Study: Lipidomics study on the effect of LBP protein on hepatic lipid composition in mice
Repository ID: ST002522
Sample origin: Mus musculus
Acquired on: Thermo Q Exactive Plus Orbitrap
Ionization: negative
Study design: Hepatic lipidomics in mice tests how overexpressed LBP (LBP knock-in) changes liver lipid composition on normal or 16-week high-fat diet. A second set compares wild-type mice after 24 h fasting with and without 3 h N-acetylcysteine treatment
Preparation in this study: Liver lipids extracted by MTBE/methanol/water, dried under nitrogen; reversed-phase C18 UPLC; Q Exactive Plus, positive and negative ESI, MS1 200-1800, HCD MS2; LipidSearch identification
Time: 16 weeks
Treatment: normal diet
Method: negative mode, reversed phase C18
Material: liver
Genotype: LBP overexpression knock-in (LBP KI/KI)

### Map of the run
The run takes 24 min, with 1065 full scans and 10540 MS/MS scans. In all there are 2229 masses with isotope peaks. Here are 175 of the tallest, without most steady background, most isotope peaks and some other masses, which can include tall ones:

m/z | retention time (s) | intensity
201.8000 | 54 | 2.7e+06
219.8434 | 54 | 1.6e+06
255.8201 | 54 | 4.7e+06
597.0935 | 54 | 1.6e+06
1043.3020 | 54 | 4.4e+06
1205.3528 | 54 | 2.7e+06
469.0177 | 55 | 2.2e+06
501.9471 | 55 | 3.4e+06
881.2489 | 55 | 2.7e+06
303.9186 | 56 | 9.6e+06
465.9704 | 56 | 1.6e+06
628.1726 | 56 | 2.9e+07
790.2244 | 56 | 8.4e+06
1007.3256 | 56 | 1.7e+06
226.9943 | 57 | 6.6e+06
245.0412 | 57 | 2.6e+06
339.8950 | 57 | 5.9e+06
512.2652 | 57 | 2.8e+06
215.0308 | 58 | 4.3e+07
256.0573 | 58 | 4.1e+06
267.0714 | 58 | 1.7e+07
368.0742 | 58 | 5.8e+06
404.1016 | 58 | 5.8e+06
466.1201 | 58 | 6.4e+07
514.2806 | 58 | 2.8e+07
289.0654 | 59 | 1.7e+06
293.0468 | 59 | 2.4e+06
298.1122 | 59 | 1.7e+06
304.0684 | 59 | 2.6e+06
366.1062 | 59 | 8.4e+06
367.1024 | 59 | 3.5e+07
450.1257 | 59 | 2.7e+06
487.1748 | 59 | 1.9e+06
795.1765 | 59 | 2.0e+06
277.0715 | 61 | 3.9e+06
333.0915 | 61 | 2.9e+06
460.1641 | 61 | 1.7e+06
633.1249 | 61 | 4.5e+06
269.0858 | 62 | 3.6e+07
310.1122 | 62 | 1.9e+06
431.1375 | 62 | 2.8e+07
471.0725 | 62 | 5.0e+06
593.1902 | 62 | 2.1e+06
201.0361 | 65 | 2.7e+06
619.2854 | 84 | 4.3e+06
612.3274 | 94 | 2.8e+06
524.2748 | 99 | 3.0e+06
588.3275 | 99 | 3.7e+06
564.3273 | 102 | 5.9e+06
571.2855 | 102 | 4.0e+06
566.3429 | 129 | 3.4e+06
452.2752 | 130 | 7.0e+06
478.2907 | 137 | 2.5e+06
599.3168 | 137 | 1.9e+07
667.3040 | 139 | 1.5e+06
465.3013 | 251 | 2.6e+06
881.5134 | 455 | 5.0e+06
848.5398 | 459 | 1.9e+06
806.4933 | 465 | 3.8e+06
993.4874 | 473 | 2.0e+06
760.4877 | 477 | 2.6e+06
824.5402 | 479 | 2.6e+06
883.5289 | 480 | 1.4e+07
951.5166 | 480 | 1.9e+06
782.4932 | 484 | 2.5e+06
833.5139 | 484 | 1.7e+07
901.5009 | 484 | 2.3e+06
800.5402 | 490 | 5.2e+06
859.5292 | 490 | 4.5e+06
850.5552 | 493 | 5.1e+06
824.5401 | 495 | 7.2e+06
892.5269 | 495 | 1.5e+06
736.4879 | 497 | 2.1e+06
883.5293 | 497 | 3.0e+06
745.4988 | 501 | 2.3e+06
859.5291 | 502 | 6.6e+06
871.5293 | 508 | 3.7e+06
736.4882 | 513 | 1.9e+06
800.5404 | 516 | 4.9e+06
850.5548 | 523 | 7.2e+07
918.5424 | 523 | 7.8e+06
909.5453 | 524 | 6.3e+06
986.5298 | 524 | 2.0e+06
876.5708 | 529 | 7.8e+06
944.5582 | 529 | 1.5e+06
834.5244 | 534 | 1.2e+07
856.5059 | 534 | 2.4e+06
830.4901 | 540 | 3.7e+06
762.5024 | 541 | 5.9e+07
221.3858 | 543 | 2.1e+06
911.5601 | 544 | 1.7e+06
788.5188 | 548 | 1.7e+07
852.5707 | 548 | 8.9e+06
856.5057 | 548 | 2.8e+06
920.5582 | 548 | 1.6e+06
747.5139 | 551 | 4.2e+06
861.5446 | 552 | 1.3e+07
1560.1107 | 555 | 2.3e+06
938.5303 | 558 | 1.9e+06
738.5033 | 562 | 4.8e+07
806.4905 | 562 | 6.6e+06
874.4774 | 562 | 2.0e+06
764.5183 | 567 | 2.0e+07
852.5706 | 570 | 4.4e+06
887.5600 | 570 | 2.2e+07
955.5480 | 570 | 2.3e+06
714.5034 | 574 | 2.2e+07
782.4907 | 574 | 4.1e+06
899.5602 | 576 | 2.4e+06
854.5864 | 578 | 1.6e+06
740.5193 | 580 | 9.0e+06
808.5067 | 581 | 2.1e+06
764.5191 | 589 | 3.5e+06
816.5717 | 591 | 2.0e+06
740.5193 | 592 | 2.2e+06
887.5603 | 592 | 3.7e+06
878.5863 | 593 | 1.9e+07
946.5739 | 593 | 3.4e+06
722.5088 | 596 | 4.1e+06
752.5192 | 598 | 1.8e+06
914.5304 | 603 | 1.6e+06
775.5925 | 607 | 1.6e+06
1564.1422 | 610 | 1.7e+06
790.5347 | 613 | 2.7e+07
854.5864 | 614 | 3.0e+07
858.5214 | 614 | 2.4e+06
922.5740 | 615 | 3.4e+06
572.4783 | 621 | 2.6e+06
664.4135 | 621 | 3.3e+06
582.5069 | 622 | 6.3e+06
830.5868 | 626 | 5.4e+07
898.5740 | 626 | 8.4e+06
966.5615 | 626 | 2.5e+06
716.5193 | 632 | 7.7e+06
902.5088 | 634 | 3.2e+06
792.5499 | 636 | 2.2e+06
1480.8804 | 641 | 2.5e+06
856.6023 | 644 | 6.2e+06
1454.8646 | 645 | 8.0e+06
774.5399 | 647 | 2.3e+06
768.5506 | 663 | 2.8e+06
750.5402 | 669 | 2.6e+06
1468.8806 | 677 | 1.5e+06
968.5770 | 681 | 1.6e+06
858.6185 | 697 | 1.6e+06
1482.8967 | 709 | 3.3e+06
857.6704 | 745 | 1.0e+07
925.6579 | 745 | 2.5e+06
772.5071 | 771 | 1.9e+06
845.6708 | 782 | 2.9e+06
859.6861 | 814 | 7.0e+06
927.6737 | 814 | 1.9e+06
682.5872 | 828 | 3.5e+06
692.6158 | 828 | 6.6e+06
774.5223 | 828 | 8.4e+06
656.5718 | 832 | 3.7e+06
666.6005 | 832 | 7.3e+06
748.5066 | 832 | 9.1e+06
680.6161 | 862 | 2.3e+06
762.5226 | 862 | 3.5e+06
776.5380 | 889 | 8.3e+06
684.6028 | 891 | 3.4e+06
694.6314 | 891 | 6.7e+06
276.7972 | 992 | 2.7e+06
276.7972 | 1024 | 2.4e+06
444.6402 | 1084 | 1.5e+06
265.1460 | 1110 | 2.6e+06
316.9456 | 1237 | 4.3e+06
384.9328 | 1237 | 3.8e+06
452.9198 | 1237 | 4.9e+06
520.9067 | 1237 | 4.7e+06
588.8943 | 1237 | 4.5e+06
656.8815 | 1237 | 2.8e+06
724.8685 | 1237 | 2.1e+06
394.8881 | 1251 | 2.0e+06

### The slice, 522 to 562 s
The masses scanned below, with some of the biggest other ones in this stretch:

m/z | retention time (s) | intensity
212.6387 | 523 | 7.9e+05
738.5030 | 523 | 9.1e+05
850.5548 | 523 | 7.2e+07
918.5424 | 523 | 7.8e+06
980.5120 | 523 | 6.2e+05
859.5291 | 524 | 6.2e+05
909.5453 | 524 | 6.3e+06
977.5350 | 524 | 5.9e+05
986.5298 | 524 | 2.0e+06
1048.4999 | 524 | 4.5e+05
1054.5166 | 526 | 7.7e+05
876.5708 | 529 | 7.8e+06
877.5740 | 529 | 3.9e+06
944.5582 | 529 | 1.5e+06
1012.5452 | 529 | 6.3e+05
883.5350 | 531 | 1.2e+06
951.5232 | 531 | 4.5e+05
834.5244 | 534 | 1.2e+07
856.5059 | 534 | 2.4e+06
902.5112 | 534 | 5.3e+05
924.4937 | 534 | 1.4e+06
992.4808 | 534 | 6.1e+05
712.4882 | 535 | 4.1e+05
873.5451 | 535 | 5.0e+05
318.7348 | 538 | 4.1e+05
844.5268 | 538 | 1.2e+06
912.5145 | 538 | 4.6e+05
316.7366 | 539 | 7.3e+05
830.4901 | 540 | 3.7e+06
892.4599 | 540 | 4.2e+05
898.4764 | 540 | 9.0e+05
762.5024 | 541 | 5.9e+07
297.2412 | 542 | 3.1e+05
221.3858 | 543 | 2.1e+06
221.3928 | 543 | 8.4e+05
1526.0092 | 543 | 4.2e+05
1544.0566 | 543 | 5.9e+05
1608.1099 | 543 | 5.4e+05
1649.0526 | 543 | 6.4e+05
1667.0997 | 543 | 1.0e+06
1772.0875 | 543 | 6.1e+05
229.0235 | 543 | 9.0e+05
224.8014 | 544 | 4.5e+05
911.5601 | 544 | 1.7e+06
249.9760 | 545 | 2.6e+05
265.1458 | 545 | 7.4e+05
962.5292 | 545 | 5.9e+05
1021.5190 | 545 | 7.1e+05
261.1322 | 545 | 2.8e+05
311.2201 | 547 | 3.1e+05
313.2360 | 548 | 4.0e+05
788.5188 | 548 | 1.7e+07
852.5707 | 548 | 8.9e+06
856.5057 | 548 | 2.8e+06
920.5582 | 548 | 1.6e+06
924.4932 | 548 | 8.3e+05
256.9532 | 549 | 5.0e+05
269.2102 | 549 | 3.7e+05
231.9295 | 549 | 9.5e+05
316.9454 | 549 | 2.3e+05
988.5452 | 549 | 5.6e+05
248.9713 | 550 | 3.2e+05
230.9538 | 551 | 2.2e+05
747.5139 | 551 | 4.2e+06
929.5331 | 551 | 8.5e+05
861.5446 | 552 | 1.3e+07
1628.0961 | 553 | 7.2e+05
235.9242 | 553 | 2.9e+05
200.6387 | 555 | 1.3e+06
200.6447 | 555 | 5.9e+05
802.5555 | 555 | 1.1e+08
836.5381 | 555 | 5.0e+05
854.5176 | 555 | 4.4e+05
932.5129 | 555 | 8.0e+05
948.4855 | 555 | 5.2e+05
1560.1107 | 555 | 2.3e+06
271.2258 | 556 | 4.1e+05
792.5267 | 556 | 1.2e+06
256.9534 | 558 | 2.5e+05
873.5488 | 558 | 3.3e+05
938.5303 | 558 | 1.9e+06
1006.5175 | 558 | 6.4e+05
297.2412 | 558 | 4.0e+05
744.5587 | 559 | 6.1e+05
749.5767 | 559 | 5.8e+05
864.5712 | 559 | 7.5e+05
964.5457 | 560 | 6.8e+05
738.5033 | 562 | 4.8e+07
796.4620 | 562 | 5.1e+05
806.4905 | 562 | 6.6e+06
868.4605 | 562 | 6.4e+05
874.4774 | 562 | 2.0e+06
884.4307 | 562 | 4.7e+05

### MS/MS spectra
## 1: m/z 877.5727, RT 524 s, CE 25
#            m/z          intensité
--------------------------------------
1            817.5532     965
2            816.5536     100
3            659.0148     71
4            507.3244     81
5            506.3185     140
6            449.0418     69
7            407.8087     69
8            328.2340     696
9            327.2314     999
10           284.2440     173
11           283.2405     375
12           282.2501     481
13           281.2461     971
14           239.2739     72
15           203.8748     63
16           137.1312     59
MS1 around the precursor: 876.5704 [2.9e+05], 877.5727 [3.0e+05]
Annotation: Ion formula probably C49H83NO10P-. The selected precursor is its M+1 isotope peak.

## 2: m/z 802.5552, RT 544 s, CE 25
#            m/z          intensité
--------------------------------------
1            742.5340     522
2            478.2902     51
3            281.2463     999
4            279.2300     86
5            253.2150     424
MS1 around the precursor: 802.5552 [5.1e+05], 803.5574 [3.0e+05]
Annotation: Level 3: PC 16:1_18:1 | C42H80NO8P | [M+HCOO]-. Double-bond positions are not determined.
Peak assignments:
- m/z 253.2150 C16H29O2-
- m/z 279.2300 C18H31O2-
- m/z 281.2463 C18H33O2-
- m/z 478.2902 C23H45NO7P-
- m/z 742.5340 C41H77NO8P- (C2H4O2 lost)

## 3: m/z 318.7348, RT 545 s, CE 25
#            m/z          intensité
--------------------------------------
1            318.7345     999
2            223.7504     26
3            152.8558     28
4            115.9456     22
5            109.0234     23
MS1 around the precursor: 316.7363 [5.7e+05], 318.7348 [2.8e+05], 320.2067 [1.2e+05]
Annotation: Reads as inorganic or metal-containing ion. (p = 0.65)

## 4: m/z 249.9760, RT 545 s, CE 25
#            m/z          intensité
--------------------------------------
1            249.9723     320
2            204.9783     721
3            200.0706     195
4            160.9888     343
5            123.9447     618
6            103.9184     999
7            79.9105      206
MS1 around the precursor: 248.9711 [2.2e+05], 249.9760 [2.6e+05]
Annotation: Reads as inorganic or metal-containing ion. (p = 0.80)

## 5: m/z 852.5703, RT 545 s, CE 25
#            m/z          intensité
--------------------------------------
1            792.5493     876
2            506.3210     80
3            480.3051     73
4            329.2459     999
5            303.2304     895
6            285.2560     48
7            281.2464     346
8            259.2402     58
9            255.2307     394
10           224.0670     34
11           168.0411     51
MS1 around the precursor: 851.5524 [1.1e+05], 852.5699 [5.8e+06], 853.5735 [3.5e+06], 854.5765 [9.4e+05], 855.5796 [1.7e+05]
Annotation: phosphatidylcholine; PC 38:5; C46H82NO8P; [M+HCOO]-.
Peak assignments:
- m/z 168.0411 C4H11NO4P-
- m/z 255.2307 C16H31O2-
- m/z 259.2402 C19H31-
- m/z 281.2464 C18H33O2-
- m/z 285.2560 C21H33-
- m/z 303.2304 C20H31O2-
- m/z 329.2459 C22H33O2-
- m/z 480.3051 C23H47NO7P-
- m/z 506.3210 C25H49NO7P-
- m/z 792.5493 C45H79NO8P- (C2H4O2 lost)

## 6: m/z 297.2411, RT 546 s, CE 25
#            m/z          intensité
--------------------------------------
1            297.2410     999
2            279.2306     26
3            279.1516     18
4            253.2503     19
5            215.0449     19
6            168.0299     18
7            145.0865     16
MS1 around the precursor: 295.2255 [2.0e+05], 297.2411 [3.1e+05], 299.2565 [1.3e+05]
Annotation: Ion formula probably C18H33O3-.

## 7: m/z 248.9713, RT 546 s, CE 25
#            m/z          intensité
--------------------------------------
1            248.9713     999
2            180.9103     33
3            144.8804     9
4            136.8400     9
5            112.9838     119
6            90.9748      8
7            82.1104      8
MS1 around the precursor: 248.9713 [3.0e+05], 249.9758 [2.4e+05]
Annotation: Reads as inorganic or metal-containing ion. (p = 0.65)

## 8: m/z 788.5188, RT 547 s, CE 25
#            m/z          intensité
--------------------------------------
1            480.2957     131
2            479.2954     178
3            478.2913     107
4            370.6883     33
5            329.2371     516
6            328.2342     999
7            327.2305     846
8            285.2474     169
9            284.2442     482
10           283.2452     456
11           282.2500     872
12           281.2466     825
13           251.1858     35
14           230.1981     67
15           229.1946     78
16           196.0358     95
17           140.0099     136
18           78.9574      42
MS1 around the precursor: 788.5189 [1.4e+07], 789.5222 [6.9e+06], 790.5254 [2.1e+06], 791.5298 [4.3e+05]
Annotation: [M-H]- of PE 18:1_22:6, C45H76NO8P (rule-based lipid annotation). Double-bond positions are not determined.
Peak assignments:
- m/z 140.0099 C2H7NO4P-
- m/z 196.0358 C5H11NO5P-
- m/z 229.1946 C17H25-
- m/z 281.2466 C18H33O2-
- m/z 327.2305 C22H31O2-
- m/z 480.2957 C27H45O5P-•

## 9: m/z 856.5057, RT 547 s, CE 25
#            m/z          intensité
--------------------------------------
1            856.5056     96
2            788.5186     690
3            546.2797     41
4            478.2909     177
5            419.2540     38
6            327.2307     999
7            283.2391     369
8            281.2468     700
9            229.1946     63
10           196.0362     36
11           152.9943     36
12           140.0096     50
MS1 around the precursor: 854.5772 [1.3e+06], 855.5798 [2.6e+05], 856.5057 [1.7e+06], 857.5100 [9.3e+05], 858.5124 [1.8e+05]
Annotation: Appears at about the same time as scan 8, and together they fit one molecule, C45H76NO8P, as [M-H]- there and [M-H+HCOONa]- here. Tentatively the lipid PE 40:7 (C45H76NO8P, [M-H+HCOONa]-). Another ion of the same compound would help confirm this. (p = 0.69).
Peak assignments:
- m/z 229.1946 C17H25-
- m/z 281.2468 C18H33O2-
- m/z 327.2307 C22H31O2-
- m/z 788.5186 C45H75NO8P- (CHNaO2 lost)
- m/z 856.5056 precursor

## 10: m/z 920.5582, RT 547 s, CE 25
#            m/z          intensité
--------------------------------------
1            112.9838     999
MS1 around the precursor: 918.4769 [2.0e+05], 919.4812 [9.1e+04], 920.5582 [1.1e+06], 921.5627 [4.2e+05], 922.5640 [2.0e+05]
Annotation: Appears at about the same time as scan 5, and the two masses fit one molecule, C46H82NO8P, as [M+HCOO]- there and [M+HCOO+HCOONa]- here. So this ion is probably C48H84NNaO12P-.
Peak assignments:
- m/z 112.9838 C2H2NaO4-

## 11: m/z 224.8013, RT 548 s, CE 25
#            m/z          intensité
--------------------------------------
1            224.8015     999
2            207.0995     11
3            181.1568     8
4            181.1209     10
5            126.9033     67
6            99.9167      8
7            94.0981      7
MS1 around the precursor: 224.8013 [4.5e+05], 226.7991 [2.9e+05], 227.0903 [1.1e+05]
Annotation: Reads as inorganic or metal-containing ion. This scan alone may not settle the call. (p = 0.78)

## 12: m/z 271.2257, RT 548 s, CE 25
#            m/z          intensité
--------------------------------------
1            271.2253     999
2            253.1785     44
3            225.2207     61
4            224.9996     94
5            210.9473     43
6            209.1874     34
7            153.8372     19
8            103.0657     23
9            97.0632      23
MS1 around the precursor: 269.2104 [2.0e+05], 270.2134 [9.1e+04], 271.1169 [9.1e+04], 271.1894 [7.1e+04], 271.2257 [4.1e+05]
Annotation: Composition C16H31O3-; not identified further. This scan alone may not settle the call.

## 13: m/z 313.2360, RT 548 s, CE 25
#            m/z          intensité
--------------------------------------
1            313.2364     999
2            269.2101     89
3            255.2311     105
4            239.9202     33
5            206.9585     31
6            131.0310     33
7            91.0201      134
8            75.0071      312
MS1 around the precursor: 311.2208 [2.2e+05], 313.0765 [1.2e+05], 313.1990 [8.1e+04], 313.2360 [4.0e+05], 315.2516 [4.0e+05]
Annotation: Ion formula probably C18H33O4-. This scan alone may not settle the call.

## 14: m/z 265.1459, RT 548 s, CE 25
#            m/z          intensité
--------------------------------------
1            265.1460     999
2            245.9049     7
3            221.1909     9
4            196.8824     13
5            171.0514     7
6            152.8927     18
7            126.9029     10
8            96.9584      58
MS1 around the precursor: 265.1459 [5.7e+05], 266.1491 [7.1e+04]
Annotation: Reads as inorganic or metal-containing ion. (p = 0.80)

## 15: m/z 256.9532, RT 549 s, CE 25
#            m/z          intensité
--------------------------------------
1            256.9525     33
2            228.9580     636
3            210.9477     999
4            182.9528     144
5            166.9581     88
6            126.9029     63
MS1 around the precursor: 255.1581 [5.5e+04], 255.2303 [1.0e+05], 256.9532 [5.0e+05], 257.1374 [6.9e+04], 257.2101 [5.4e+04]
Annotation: Reads as inorganic or metal-containing ion. (p = 0.80)

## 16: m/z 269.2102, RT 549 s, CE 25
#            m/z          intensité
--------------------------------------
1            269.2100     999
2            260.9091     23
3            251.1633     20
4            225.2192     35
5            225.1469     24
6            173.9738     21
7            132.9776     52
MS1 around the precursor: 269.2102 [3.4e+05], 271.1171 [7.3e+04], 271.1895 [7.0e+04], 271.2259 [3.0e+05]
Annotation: Composition C16H29O3-; not identified further. This scan alone may not settle the call.

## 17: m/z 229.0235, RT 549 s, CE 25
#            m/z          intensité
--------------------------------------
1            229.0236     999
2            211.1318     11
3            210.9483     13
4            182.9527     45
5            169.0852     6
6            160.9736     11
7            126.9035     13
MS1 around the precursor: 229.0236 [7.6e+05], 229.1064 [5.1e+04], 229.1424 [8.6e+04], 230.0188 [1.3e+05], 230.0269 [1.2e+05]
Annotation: Reads as inorganic or metal-containing ion. (p = 0.80)

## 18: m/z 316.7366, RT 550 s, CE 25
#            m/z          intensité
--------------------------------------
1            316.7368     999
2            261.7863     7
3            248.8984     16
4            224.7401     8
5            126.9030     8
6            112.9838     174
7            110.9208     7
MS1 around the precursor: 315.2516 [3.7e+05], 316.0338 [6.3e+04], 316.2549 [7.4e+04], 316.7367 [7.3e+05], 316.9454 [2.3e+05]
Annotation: Reads as inorganic or metal-containing ion. (p = 0.80)

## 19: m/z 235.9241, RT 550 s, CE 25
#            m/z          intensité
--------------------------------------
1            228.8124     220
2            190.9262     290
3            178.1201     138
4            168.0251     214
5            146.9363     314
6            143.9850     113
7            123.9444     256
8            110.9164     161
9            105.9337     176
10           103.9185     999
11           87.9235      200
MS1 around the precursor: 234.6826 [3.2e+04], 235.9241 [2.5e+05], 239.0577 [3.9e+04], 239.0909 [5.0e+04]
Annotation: Reads as inorganic or metal-containing ion. (p = 0.80)

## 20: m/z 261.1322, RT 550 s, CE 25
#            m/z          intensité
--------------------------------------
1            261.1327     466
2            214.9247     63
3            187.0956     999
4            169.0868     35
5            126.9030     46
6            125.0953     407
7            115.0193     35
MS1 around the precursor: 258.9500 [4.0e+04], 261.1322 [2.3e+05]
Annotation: Ion formula probably C12H21O6-. This scan alone may not settle the call. (p = 0.88).
Peak assignments:
- m/z 125.0953 C8H13O-
- m/z 187.0956 C9H15O4- (C3H6O2 lost)
- m/z 261.1327 precursor

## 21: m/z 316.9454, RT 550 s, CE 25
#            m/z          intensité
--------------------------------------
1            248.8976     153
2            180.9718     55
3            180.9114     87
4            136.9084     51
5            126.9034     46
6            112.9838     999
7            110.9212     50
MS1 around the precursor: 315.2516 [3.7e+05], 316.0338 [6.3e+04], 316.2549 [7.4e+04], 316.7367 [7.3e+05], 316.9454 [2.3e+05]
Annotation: Reads as inorganic or metal-containing ion. (p = 0.80) The spectrum may be mixed.

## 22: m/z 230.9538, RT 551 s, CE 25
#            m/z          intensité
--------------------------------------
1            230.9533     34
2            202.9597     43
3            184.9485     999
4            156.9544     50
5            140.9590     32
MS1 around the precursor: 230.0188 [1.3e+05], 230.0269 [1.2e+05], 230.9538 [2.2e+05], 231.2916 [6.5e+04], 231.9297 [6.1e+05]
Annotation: Reads as inorganic or metal-containing ion. (p = 0.80)

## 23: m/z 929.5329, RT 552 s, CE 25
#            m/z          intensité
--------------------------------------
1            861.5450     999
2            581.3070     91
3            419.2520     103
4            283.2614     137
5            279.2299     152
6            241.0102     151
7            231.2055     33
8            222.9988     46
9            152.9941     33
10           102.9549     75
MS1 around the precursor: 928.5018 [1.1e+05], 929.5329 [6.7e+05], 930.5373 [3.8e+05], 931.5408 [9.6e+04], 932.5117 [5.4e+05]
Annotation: [M-H+HCOONa]- of PI 36:2, C45H83O13P. Another ion of the same compound would help confirm this. (p = 0.92).
Peak assignments:
- m/z 102.9549 HNaO3P-
- m/z 279.2299 C18H31O2-
- m/z 283.2614 C18H35O2-
- m/z 861.5450 C45H82O13P- (CHNaO2 lost)

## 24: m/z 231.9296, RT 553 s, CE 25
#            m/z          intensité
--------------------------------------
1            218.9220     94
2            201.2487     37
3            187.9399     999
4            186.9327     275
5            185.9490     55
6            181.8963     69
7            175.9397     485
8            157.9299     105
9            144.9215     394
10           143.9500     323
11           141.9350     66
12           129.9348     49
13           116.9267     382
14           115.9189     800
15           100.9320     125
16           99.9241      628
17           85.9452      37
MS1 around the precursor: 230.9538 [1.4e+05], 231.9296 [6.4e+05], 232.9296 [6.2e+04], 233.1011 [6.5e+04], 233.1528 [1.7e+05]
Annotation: Reads as inorganic or metal-containing ion. (p = 0.80)

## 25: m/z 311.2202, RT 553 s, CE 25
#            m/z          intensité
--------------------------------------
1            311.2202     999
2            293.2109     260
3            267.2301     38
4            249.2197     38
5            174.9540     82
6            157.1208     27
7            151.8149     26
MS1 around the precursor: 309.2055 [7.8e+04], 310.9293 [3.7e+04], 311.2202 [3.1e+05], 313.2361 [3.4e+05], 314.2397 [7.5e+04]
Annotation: Ion formula probably C18H31O4-.

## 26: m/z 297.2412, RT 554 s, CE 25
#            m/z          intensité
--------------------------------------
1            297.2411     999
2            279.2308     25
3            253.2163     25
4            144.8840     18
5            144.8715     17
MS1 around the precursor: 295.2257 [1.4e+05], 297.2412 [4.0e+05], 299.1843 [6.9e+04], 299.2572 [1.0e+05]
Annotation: Composition C18H33O3-; not identified further.

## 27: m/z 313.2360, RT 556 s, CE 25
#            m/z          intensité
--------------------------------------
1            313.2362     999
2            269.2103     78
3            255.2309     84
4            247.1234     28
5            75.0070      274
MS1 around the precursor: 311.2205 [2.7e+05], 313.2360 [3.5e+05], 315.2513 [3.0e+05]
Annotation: Ion formula probably C18H33O4-.

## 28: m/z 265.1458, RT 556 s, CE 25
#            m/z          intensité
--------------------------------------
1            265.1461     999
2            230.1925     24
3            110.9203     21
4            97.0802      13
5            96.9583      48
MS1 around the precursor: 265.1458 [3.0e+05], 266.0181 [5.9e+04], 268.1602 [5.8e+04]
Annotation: Composition C12H25O4S-; not identified further. This scan alone may not settle the call.

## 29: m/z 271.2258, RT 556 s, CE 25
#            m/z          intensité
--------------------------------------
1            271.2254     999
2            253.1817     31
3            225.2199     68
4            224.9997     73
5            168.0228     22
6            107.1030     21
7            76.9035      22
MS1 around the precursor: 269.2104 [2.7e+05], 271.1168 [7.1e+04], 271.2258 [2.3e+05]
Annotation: Ion formula probably C16H31O3-.

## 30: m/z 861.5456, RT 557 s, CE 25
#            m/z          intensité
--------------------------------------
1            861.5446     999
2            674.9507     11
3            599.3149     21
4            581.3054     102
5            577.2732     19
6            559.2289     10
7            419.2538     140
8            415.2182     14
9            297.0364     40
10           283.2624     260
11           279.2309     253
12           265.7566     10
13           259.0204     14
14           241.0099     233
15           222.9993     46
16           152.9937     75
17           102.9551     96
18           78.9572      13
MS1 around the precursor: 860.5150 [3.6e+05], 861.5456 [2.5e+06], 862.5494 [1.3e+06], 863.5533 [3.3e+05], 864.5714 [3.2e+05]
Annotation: Comes out with scan 23, and together they fit one molecule, C45H83O13P, as [M-H+HCOONa]- there and [M-H]- here. Fragments are those of a phosphatidylinositol. Mass fits PI 18:0_18:2, C45H83O13P, as [M-H]-. Double-bond positions are not determined.
Peak assignments:
- m/z 152.9937 C3H6O5P-
- m/z 222.9993 C6H8O7P-
- m/z 241.0099 C6H10O8P-
- m/z 259.0204 C6H12O9P-
- m/z 279.2309 C18H31O2-
- m/z 283.2624 C18H35O2-
- m/z 297.0364 C9H14O9P-
- m/z 419.2538 C21H40O6P-
- m/z 577.2732 C27H46O11P-
- m/z 581.3054 C27H50O11P-
- m/z 599.3149 C27H52O12P-
- m/z 861.5446 precursor

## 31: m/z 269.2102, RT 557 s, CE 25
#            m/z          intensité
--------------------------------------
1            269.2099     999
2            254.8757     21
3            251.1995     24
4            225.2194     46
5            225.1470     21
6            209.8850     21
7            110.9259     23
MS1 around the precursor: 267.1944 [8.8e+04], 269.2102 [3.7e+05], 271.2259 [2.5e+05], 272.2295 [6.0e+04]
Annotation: Ion formula probably C16H29O3-.

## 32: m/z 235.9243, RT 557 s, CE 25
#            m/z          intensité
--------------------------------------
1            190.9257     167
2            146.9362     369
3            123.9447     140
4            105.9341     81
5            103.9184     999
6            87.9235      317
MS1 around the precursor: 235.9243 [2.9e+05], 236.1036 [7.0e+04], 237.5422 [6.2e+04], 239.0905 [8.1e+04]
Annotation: Reads as inorganic or metal-containing ion. (p = 0.80)

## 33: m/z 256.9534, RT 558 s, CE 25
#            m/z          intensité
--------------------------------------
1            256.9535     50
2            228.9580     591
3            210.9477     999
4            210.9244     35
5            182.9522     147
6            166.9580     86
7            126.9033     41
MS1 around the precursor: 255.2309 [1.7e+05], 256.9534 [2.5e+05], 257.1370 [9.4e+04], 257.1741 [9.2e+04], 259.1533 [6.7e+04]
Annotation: Reads as inorganic or metal-containing ion. (p = 0.80)

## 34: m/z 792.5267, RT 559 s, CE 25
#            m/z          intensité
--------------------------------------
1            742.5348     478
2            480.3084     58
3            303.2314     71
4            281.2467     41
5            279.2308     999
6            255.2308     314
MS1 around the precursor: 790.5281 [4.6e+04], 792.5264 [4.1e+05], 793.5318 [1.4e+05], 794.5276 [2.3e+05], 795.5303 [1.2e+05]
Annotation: This mass peaks at the same time as that of scan 2, and together they fit one molecule, C42H80NO8P, as [M+HCOO]- there and [M+Cl]- here. Tentatively the lipid PC 34:2 (C42H80NO8P, [M+Cl]-). (p = 0.53).
Peak assignments:
- m/z 255.2308 C16H31O2-
- m/z 279.2308 C18H31O2-
- m/z 281.2467 C18H33O2-
- m/z 303.2314 C20H31O2-

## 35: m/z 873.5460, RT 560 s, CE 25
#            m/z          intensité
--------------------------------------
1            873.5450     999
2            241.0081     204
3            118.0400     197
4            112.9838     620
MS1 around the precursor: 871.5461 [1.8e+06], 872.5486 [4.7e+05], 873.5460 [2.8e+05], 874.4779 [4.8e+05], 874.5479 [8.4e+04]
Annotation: Composition C46H82O13P-; not identified further. This scan alone may not settle the call.

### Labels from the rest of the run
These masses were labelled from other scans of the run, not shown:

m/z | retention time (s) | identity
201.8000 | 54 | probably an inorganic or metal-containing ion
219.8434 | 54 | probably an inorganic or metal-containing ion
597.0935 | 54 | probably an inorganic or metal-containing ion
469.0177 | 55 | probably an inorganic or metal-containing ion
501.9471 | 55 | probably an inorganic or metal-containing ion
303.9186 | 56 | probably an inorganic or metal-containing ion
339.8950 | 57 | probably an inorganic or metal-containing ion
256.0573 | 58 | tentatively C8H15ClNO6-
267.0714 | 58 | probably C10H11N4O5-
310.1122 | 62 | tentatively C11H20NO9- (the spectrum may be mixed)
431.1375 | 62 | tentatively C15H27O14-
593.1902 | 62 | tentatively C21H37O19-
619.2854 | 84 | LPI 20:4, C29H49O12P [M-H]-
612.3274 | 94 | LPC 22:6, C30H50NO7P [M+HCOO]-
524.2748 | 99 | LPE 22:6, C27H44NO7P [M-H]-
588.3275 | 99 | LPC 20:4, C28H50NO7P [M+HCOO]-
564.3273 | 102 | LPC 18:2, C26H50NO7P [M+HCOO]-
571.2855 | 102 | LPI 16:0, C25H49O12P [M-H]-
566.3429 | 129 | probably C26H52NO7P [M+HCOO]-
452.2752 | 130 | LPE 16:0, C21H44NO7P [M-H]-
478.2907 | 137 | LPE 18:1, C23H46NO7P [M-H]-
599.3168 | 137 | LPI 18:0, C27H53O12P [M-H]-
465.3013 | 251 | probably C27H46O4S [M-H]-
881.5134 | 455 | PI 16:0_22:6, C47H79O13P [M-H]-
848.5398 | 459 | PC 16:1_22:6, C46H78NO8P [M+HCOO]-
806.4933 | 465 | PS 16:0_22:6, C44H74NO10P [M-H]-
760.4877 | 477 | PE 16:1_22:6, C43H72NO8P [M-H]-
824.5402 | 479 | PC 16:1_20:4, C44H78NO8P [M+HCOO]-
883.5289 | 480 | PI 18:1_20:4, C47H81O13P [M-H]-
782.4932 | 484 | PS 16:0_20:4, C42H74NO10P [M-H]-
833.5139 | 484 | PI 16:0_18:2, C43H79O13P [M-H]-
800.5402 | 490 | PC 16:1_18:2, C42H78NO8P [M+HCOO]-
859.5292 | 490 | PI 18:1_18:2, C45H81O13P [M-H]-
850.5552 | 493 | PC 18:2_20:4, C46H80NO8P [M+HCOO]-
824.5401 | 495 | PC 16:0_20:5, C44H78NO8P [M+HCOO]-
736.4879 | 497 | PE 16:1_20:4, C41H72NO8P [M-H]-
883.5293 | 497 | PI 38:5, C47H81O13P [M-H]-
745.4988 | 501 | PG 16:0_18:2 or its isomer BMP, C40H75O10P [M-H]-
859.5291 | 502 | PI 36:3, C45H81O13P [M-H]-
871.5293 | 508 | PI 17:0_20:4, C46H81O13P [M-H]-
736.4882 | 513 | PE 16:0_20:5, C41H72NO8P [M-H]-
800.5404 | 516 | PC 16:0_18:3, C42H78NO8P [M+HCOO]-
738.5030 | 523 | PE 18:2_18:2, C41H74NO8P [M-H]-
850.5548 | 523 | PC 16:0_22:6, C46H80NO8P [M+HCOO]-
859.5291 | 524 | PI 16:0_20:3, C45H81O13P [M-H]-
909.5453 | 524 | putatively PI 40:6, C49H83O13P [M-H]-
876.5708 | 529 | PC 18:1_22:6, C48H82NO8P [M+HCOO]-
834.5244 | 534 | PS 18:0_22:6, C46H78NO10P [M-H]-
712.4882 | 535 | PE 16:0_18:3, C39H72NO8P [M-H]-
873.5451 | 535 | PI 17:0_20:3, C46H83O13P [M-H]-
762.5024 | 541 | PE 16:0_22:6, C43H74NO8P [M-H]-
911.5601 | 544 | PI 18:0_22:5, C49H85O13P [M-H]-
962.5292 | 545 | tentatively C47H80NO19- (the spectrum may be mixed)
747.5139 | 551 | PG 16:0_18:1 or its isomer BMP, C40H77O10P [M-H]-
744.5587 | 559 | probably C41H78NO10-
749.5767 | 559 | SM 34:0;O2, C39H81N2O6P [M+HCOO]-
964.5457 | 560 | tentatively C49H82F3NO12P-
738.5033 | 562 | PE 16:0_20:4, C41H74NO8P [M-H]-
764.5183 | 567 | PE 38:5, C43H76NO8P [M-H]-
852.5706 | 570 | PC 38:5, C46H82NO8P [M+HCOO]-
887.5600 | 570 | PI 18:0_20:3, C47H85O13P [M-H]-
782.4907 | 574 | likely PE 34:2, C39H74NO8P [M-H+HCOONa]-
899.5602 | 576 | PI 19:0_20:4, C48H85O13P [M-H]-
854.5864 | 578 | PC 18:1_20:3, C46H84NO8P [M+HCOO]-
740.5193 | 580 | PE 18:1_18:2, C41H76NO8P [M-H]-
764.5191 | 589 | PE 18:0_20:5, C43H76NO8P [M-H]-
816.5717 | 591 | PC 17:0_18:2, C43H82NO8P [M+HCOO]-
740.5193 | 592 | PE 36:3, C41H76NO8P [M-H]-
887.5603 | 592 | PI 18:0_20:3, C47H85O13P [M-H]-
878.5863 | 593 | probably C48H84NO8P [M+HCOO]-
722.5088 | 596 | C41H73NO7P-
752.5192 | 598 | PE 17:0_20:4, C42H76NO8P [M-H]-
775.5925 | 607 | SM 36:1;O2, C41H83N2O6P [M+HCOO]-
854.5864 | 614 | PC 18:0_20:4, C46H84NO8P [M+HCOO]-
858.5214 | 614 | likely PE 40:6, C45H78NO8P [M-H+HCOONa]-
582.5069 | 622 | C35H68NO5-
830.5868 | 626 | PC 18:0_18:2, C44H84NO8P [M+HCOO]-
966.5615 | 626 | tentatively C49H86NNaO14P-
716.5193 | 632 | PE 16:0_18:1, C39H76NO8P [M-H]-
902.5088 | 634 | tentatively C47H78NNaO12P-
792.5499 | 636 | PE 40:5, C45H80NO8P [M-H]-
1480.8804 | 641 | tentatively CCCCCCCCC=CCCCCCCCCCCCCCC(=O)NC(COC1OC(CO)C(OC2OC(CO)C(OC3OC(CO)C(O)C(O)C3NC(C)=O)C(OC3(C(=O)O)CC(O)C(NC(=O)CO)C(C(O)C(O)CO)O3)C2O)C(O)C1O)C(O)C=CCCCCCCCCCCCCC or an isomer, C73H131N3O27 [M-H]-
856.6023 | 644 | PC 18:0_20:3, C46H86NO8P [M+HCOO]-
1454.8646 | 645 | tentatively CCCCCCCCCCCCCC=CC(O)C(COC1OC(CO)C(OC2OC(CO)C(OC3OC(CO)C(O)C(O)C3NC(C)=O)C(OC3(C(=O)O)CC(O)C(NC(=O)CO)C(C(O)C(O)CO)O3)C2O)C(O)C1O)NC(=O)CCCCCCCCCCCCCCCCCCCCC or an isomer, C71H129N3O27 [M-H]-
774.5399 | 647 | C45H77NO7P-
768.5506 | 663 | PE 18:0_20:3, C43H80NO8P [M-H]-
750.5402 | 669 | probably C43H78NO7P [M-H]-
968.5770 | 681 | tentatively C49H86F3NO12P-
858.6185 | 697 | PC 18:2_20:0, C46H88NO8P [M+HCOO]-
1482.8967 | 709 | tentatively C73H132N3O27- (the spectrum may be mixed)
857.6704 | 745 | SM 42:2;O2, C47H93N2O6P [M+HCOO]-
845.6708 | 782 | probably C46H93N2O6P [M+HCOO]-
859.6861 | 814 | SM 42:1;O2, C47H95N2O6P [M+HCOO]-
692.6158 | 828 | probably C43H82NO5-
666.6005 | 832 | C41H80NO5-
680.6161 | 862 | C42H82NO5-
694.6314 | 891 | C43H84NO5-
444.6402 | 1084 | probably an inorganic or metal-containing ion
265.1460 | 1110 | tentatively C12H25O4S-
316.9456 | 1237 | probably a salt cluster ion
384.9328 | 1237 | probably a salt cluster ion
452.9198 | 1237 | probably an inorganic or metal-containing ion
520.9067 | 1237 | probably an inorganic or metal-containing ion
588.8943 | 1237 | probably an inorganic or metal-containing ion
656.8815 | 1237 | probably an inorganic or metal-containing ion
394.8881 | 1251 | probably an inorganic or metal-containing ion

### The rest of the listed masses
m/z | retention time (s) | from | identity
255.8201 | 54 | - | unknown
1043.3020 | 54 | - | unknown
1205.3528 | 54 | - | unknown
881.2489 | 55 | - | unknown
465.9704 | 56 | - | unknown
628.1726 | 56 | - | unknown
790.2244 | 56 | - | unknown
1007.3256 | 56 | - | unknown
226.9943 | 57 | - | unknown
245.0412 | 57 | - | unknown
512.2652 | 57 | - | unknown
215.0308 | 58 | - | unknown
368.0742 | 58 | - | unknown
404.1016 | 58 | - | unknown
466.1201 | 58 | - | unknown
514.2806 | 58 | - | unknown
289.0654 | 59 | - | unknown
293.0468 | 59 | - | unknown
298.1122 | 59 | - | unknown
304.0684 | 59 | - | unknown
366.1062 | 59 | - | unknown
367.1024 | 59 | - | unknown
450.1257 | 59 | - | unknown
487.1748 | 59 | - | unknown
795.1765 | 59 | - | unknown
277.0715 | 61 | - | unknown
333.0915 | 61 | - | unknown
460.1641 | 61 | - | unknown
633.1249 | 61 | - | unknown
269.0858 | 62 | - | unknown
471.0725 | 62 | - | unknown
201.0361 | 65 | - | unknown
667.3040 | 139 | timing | probably [M-H+HCOONa]- of the molecule that gives 599.3168 (LPI 18:0)
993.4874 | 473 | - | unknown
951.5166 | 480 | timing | probably [M-H+HCOONa]- of the molecule that gives 883.5289 (PI 18:1_20:4)
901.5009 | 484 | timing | probably [M-H+HCOONa]- of the molecule that gives 833.5139 (PI 16:0_18:2)
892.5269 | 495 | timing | probably [M+HCOO+HCOONa]- of the molecule that gives 824.5401 (PC 16:0_20:5)
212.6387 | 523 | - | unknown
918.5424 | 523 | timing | probably [M+HCOO+HCOONa]- of the molecule that gives 850.5548 (PC 16:0_22:6)
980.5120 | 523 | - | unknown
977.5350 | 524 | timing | probably [M-H+HCOONa]- of the molecule that gives 909.5453 (putatively PI 40:6)
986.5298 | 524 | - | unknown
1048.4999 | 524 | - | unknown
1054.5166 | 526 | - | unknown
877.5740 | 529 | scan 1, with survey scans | probably an isotope peak of 876.5708
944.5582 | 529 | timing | probably [M+HCOO+HCOONa]- of the molecule that gives 876.5708 (PC 18:1_22:6)
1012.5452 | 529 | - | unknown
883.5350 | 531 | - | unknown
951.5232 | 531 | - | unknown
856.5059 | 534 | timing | probably [M+Na-2H]- of the molecule that gives 834.5244 (PS 18:0_22:6)
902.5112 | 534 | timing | probably [M-H+HCOONa]- of the molecule that gives 834.5244 (PS 18:0_22:6)
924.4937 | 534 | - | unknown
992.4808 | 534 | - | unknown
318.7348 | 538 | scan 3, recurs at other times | probably an inorganic or metal-containing ion (perhaps background, or a peak's tail)
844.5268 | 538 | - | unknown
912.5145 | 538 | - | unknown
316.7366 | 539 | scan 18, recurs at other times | probably an inorganic or metal-containing ion (perhaps background, or a peak's tail)
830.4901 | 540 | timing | probably [M-H+HCOONa]- of the molecule that gives 762.5024 (PE 16:0_22:6)
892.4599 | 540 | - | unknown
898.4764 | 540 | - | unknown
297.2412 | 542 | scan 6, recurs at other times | tentatively C18H33O3- (perhaps background, or a peak's tail)
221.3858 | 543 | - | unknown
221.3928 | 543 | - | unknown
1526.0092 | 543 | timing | probably [2M-H]- of the molecule that gives 762.5024 (PE 16:0_22:6)
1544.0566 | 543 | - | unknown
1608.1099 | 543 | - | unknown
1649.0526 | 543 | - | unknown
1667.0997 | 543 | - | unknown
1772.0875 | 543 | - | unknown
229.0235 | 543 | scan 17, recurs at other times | probably an inorganic or metal-containing ion (perhaps background, or a peak's tail)
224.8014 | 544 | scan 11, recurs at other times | probably an inorganic or metal-containing ion (perhaps background, or a peak's tail)
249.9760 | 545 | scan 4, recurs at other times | probably an inorganic or metal-containing ion (perhaps background, or a peak's tail)
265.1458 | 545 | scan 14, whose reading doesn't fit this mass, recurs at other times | unknown (perhaps background, or a peak's tail)
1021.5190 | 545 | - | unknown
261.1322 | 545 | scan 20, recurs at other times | tentatively C12H21O6- (perhaps background, or a peak's tail)
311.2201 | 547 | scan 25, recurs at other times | tentatively C18H31O4- (perhaps background, or a peak's tail)
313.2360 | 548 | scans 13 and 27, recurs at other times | tentatively C18H33O4- (perhaps background, or a peak's tail)
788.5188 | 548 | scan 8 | PE 18:1_22:6, C45H76NO8P [M-H]-
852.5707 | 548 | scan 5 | PC 38:5, C46H82NO8P [M+HCOO]-
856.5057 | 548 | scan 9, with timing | probably [M-H+HCOONa]- of the molecule that gives 788.5188 (PE 18:1_22:6)
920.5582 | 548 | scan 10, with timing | probably [M+HCOO+HCOONa]- of the molecule that gives 852.5707 (PC 38:5)
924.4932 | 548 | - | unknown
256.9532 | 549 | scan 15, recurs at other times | probably an inorganic or metal-containing ion (perhaps background, or a peak's tail)
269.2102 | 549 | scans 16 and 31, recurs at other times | probably C16H29O3- (perhaps background, or a peak's tail)
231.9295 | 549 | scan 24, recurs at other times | probably an inorganic or metal-containing ion (perhaps background, or a peak's tail)
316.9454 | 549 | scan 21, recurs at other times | probably an inorganic or metal-containing ion (perhaps background, or a peak's tail)
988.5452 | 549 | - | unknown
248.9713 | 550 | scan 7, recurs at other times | probably an inorganic or metal-containing ion (perhaps background, or a peak's tail)
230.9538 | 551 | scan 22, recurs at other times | probably an inorganic or metal-containing ion (perhaps background, or a peak's tail)
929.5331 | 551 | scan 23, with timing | probably [M-H+HCOONa]- of the molecule that gives 861.5446 (PI 18:0_18:2)
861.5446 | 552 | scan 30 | PI 18:0_18:2, C45H83O13P [M-H]-
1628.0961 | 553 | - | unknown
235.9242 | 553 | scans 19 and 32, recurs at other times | probably an inorganic or metal-containing ion (perhaps background, or a peak's tail)
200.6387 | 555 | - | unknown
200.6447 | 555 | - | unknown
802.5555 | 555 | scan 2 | PC 16:1_18:1, C42H80NO8P [M+HCOO]-
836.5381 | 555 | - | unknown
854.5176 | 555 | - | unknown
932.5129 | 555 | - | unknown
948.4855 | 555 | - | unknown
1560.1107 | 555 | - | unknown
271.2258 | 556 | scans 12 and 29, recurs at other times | probably C16H31O3- (perhaps background, or a peak's tail)
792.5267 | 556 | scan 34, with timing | probably [M+Cl]- of the molecule that gives 802.5555 (PC 16:1_18:1)
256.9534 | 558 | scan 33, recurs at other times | probably an inorganic or metal-containing ion (perhaps background, or a peak's tail)
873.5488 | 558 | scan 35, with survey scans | probably an isotope peak of 870.5423, and not the ion that its scan alone suggests
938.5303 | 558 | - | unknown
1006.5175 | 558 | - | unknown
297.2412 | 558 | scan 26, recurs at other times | probably C18H33O3- (perhaps background, or a peak's tail)
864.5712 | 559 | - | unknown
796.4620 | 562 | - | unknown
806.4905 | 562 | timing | probably [M-H+HCOONa]- of the molecule that gives 738.5033 (PE 16:0_20:4)
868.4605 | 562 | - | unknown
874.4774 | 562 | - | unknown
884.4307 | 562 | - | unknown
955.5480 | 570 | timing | probably [M-H+HCOONa]- of the molecule that gives 887.5600 (PI 18:0_20:3)
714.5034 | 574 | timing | probably [M-H]- of the molecule that gives 782.4907 (likely PE 34:2)
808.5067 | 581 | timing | probably [M-H+HCOONa]- of the molecule that gives 740.5193 (PE 18:1_18:2)
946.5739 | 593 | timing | probably [M+HCOO+HCOONa]- of the molecule that gives 878.5863 (C48H84NO8P)
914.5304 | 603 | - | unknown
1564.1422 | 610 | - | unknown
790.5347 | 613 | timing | probably [M-H]- of the molecule that gives 858.5214 (likely PE 40:6)
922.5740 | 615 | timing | probably [M+HCOO+HCOONa]- of the molecule that gives 854.5864 (PC 18:0_20:4)
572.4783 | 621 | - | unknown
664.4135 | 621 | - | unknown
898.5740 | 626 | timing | probably [M+HCOO+HCOONa]- of the molecule that gives 830.5868 (PC 18:0_18:2)
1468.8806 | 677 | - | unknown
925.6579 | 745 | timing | probably [M+HCOO+HCOONa]- of the molecule that gives 857.6704 (SM 42:2;O2)
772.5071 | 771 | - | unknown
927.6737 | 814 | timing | probably [M+HCOO+HCOONa]- of the molecule that gives 859.6861 (SM 42:1;O2)
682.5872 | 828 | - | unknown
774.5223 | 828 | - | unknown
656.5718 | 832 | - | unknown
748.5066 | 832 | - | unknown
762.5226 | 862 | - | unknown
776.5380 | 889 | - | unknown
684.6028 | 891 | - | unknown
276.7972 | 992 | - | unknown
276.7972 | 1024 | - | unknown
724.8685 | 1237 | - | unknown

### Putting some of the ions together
- At 137 s, 2 masses probably come from one molecule, LPI 18:0 (C27H53O12P): 599.3168 [M-H]- and 667.3040 [M-H+HCOONa]-.
- At 480 s, 2 masses probably come from one molecule, PI 18:1_20:4 (C47H81O13P): 883.5289 [M-H]- and 951.5166 [M-H+HCOONa]-.
- At 484 s, 2 masses probably come from one molecule, PI 16:0_18:2 (C43H79O13P): 833.5139 [M-H]- and 901.5009 [M-H+HCOONa]-.
- At 495 s, 2 masses probably come from one molecule, PC 16:0_20:5 (C44H78NO8P): 824.5401 [M+HCOO]- and 892.5269 [M+HCOO+HCOONa]-.
- At 523 s, 2 masses probably come from one molecule, PC 16:0_22:6 (C46H80NO8P): 850.5548 [M+HCOO]- and 918.5424 [M+HCOO+HCOONa]-.
- At 524 s, 2 masses probably come from one molecule, putatively PI 40:6 (C49H83O13P): 909.5453 [M-H]- and 977.5350 [M-H+HCOONa]-.
- At 529 s, 2 masses probably come from one molecule, PC 18:1_22:6 (C48H82NO8P): 876.5708 [M+HCOO]- and 944.5582 [M+HCOO+HCOONa]-.
- At 534 s, 3 masses probably come from one molecule, PS 18:0_22:6 (C46H78NO10P): 834.5244 [M-H]-, 856.5059 [M+Na-2H]- and 902.5112 [M-H+HCOONa]-.
- At 541 s, 3 masses probably come from one molecule, PE 16:0_22:6 (C43H74NO8P): 762.5024 [M-H]-, 830.4901 [M-H+HCOONa]- and 1526.0092 [2M-H]-.
- At 548 s, 2 masses probably come from one molecule, PE 18:1_22:6 (C45H76NO8P): 788.5188 [M-H]- and 856.5057 [M-H+HCOONa]-.
- At 548 s, 2 masses probably come from one molecule, PC 38:5 (C46H82NO8P): 852.5707 [M+HCOO]- and 920.5582 [M+HCOO+HCOONa]-.
- At 552 s, 2 masses probably come from one molecule, PI 18:0_18:2 (C45H83O13P): 861.5446 [M-H]- and 929.5331 [M-H+HCOONa]-.
- At 555 s, 2 masses probably come from one molecule, PC 16:1_18:1 (C42H80NO8P): 802.5555 [M+HCOO]- and 792.5267 [M+Cl]-.
- At 562 s, 2 masses probably come from one molecule, PE 16:0_20:4 (C41H74NO8P): 738.5033 [M-H]- and 806.4905 [M-H+HCOONa]-.
- At 570 s, 2 masses probably come from one molecule, PI 18:0_20:3 (C47H85O13P): 887.5600 [M-H]- and 955.5480 [M-H+HCOONa]-.
- At 574 s, 2 masses probably come from one molecule, likely PE 34:2 (C39H74NO8P): 782.4907 [M-H+HCOONa]- and 714.5034 [M-H]-.
- At 580 s, 2 masses probably come from one molecule, PE 18:1_18:2 (C41H76NO8P): 740.5193 [M-H]- and 808.5067 [M-H+HCOONa]-.
- At 593 s, 2 masses probably come from one molecule, C48H84NO8P: 878.5863 [M+HCOO]- and 946.5739 [M+HCOO+HCOONa]-.
- At 614 s, 2 masses probably come from one molecule, PC 18:0_20:4 (C46H84NO8P): 854.5864 [M+HCOO]- and 922.5740 [M+HCOO+HCOONa]-.
- At 614 s, 2 masses probably come from one molecule, likely PE 40:6 (C45H78NO8P): 858.5214 [M-H+HCOONa]- and 790.5347 [M-H]-.
- At 626 s, 2 masses probably come from one molecule, PC 18:0_18:2 (C44H84NO8P): 830.5868 [M+HCOO]- and 898.5740 [M+HCOO+HCOONa]-.
- At 745 s, 2 masses probably come from one molecule, SM 42:2;O2 (C47H93N2O6P): 857.6704 [M+HCOO]- and 925.6579 [M+HCOO+HCOONa]-.
- At 814 s, 2 masses probably come from one molecule, SM 42:1;O2 (C47H95N2O6P): 859.6861 [M+HCOO]- and 927.6737 [M+HCOO+HCOONa]-.